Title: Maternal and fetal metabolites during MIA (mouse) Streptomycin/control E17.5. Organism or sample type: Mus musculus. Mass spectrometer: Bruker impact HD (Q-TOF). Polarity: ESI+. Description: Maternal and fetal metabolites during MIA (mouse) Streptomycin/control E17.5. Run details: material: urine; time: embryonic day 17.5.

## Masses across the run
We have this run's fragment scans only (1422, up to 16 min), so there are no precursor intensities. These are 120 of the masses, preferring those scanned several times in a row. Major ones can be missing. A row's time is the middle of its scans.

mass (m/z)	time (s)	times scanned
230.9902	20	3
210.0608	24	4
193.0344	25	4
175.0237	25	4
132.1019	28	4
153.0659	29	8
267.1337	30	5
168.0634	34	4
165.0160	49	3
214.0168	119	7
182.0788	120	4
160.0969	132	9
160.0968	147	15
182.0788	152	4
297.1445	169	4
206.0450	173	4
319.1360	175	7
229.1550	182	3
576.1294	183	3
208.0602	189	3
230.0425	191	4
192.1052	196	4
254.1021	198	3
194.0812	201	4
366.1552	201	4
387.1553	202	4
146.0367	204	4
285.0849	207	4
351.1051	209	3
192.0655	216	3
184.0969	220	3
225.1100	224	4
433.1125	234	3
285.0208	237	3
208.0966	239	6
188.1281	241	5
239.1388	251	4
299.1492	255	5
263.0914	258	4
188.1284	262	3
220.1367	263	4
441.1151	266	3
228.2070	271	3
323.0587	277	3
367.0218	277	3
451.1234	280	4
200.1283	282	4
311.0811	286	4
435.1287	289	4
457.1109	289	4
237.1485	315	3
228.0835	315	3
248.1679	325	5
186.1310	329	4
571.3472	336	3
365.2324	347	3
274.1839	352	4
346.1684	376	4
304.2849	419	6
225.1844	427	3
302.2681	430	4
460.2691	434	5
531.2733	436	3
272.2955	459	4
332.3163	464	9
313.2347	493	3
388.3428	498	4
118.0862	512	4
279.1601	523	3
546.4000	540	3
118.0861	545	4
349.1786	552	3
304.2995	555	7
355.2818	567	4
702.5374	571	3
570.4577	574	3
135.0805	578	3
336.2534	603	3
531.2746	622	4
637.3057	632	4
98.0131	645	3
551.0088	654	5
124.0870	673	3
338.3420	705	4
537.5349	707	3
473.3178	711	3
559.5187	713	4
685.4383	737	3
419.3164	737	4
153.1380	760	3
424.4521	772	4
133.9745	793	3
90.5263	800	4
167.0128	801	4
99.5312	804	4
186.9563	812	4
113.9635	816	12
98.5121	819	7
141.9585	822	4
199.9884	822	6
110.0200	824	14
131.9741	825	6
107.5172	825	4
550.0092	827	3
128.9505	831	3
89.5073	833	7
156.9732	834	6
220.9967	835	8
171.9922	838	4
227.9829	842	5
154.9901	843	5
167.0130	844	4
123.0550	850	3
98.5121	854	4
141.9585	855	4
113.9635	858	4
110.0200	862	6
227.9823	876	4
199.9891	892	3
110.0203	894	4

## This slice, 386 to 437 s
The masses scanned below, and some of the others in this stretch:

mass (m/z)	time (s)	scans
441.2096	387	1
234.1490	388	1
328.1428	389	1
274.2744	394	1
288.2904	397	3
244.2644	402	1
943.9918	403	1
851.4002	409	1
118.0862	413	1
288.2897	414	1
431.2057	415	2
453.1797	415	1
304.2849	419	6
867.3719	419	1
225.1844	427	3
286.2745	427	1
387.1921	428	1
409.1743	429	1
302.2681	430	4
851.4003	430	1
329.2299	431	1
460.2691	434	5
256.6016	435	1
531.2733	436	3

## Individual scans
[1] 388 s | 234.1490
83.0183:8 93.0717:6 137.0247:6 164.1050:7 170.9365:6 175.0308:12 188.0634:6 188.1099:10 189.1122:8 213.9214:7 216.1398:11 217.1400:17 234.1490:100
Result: Losses from the precursor: H2O to 216.1398. Ion formula probably C14H20NO2+.

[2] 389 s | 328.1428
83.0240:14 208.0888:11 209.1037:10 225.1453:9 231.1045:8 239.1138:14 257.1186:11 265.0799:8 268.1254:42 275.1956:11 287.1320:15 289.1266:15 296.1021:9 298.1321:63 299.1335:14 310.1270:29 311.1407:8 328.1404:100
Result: Losses from the precursor: CH2O to 298.1321. Small ions: 83.0240 C3H3N2O+.

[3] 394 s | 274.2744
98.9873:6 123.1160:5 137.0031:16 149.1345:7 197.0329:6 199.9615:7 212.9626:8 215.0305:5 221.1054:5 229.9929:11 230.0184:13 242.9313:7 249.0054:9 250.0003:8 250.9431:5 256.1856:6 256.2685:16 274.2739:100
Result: Ion formula probably C16H36NO2+.

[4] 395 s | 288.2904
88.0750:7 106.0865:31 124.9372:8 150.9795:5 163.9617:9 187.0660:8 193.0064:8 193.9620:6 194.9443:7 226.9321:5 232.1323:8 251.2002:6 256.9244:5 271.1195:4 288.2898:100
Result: Assigned ions: 106.0865 C4H12NO2+, 88.0750 C4H10NO+. Ion formula C17H38NO2+; adduct and structure open.

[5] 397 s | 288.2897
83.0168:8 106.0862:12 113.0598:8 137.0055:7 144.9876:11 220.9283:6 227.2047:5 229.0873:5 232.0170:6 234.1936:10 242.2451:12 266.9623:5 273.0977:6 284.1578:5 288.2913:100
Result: Ion formula C17H38NO2+; adduct and structure open.

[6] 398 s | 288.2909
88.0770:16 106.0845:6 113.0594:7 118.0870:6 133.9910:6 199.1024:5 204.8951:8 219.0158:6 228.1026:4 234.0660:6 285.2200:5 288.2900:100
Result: Fragments: 118.0870 C5H12NO2+, 88.0770 C4H10NO+. Ion formula probably C17H38NO2+.

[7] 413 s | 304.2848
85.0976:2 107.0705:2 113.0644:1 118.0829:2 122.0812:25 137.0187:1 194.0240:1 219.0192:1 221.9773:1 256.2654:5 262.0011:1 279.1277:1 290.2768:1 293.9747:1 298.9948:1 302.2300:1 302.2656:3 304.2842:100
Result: Ion formula probably C17H38NO3+. A better scan would help confirm this. Confidence 0.78.

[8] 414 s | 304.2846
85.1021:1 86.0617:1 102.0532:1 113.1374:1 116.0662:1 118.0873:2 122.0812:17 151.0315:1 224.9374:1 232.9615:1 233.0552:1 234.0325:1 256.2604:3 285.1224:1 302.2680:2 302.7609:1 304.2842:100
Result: Ion formula probably C17H38NO3+. A better scan would help confirm this. Confidence 0.77.

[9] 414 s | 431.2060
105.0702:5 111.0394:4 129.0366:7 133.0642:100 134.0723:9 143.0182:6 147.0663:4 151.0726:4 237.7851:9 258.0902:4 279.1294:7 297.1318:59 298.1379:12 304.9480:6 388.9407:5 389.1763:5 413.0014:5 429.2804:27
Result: Assigned ions: 297.1318 C15H21O6+, 147.0663 C6H11O4+, 133.0642 C9H9O+, 105.0702 C8H9+. Ion formula probably C24H31O7+. Confidence 0.67.

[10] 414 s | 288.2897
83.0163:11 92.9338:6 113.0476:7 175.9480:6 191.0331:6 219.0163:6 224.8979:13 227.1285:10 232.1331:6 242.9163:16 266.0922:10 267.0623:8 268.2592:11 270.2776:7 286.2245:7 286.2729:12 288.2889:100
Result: Ion formula C17H38NO2+; adduct and structure open. A better scan would help confirm this.

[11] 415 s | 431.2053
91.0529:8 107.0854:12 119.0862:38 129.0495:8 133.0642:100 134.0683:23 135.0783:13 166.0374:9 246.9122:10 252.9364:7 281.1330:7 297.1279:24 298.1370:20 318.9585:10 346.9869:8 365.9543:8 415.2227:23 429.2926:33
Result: Ion formula probably C24H31O7+. A better scan would help confirm this. Confidence 0.81.

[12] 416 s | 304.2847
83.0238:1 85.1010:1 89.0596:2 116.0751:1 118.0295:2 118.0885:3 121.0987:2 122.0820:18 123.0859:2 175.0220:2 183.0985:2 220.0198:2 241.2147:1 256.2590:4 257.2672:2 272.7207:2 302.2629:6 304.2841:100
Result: Ion formula probably C17H38NO3+.

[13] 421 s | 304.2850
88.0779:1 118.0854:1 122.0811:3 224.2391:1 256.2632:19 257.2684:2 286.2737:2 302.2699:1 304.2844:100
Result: [M+H]+ of C17H37NO3; a weak lead is N,N-bis(2-hydroxyethyl)tridecan-1-amine oxide, CCCCCCCCCCCCC[N+]([O-])(CCO)CCO or something close to it. Confidence 0.52. Class: Organonitrogen compounds.
Chance of each structure for C17H37NO3 [M+H]+: N,N-bis(2-hydroxyethyl)tridecan-1-amine oxide, CCCCCCCCCCCCC[N+]([O-])(CCO)CCO (0.40) | not listed (0.60)

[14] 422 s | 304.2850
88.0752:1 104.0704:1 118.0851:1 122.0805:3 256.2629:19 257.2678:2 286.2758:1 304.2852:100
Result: Fragments: 286.2758 C17H36NO2+, 256.2629 C16H34NO+, 122.0805 C4H12NO3+, 88.0752 C4H10NO+. [M+H]+ of C17H37NO3; a weak lead is N,N-bis(2-hydroxyethyl)tridecan-1-amine oxide, CCCCCCCCCCCCC[N+]([O-])(CCO)CCO or something close to it. Confidence 0.52. Class: Organonitrogen compounds.
Chance of each structure for C17H37NO3 [M+H]+: N,N-bis(2-hydroxyethyl)tridecan-1-amine oxide, CCCCCCCCCCCCC[N+]([O-])(CCO)CCO (0.40) | not listed (0.60)

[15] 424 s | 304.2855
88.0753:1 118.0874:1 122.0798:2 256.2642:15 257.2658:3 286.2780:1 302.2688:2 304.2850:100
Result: Assigned ions: 256.2642 C16H34NO+, 118.0874 C5H12NO2+, 88.0753 C4H10NO+. [M+H]+ of C17H37NO3; a weak lead is N,N-bis(2-hydroxyethyl)tridecan-1-amine oxide, CCCCCCCCCCCCC[N+]([O-])(CCO)CCO or something close to it. Confidence 0.52. Class: Organonitrogen compounds.
Chance of each structure for C17H37NO3 [M+H]+: N,N-bis(2-hydroxyethyl)tridecan-1-amine oxide, CCCCCCCCCCCCC[N+]([O-])(CCO)CCO (0.40) | not listed (0.60)

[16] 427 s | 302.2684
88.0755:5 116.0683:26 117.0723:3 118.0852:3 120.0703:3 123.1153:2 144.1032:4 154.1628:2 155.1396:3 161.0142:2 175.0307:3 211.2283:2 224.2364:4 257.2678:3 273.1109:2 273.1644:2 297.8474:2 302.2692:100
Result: Ion formula probably C17H36NO3+. A better scan would help confirm this.

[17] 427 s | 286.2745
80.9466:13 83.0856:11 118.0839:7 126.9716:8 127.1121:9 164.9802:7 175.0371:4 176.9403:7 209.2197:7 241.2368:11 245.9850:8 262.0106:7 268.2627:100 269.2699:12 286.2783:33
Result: Losses from the precursor: H2O to 268.2627. C17H36NO2+; most likely C17H35NO2 as [M+H]+. No structure assigned. Confidence 0.79.
Chance of each structure for C17H35NO2 [M+H]+: 3-hydroxy-N-methylhexadecanamide, CCCCCCCCCCCCCC(O)CC(=O)NC (0.08) | 3-dehydro-15-methylhexadecasphinganine, CC(C)CCCCCCCCCCCC(=O)C(N)CO (0.06) | N-dodecyl-4-hydroxypentanamide, CCCCCCCCCCCCNC(=O)CCC(C)O (0.04) | not listed (0.82)

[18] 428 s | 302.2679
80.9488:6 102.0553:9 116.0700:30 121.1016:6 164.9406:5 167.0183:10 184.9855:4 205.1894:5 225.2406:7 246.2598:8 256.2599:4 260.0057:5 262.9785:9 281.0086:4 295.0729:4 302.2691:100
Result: Ion formula probably C17H36NO3+. A better scan would help confirm this.

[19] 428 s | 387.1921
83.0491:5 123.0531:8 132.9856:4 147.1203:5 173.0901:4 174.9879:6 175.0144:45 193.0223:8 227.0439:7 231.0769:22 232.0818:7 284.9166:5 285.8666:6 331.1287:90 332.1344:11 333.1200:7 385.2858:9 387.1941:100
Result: C21H27N2O5+; most likely C21H26N2O5 as [M+H]+. No structure assigned. Confidence 0.93.

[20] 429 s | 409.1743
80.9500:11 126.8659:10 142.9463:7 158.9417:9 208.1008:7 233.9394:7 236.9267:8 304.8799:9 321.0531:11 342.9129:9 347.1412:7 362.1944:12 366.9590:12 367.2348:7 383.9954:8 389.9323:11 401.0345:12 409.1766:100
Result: Comes out with scan 19, and the two masses fit one molecule, C21H26N2O5, as [M+H]+ there and [M+Na]+ here. The ion is then C21H26N2NaO5+.

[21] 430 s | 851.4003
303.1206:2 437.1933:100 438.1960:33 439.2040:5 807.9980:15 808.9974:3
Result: Ion formula probably C48H60NaO12+. Confidence 0.79.

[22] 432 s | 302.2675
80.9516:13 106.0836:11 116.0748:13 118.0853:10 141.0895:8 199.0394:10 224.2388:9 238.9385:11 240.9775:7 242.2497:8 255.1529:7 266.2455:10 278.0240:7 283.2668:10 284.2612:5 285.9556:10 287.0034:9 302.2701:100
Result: Losses from the precursor: 2 H2O to 266.2455. Ion formula probably C17H36NO3+. A better scan would help confirm this.

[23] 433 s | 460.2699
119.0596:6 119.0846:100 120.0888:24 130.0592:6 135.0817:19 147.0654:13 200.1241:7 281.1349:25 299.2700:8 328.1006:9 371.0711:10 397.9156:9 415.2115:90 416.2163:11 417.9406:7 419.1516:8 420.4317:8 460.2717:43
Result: Losses from the precursor: C2H7N to 415.2115. Small ions: 135.0817 C9H11O+.

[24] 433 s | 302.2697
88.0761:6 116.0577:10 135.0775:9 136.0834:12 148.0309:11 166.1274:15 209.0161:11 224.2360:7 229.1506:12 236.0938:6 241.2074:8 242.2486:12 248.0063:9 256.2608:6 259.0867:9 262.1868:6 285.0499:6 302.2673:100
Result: Losses from the precursor: C2H4O2 to 242.2486. Ion formula probably C17H36NO3+. A better scan would help confirm this.

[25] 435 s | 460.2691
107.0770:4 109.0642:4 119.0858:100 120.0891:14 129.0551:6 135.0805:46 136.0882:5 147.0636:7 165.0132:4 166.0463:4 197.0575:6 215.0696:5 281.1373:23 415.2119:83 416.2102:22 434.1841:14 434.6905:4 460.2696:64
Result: Losses from the precursor: C2H7N to 415.2119. Small ions: 119.0858 C9H11+.

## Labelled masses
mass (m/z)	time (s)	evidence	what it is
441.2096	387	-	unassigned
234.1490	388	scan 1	tentatively C14H20NO2+
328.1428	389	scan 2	unassigned
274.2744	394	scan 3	tentatively C16H36NO2+
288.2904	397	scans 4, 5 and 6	probably C17H38NO2+
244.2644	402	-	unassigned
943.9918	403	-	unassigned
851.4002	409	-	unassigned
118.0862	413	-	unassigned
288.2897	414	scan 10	probably C17H38NO2+
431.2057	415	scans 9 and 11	tentatively C24H31O7+
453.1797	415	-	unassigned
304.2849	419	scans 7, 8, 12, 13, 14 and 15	tentatively N,N-bis(2-hydroxyethyl)tridecan-1-amine oxide or an isomer, C17H37NO3 [M+H]+, usually a lab contaminant
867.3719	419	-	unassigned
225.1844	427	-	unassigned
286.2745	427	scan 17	probably C17H35NO2 [M+H]+
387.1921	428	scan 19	probably C21H26N2O5 [M+H]+
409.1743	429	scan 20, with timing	probably [M+Na]+ of the molecule that gives 387.1921 (C21H26N2O5)
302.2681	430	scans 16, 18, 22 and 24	tentatively C17H36NO3+
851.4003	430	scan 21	tentatively C48H60NaO12+
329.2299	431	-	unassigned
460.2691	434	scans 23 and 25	unassigned
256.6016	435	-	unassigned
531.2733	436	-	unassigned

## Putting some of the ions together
- At 428 s, 2 masses probably come from one molecule, C21H26N2O5: 387.1921 [M+H]+ and 409.1743 [M+Na]+.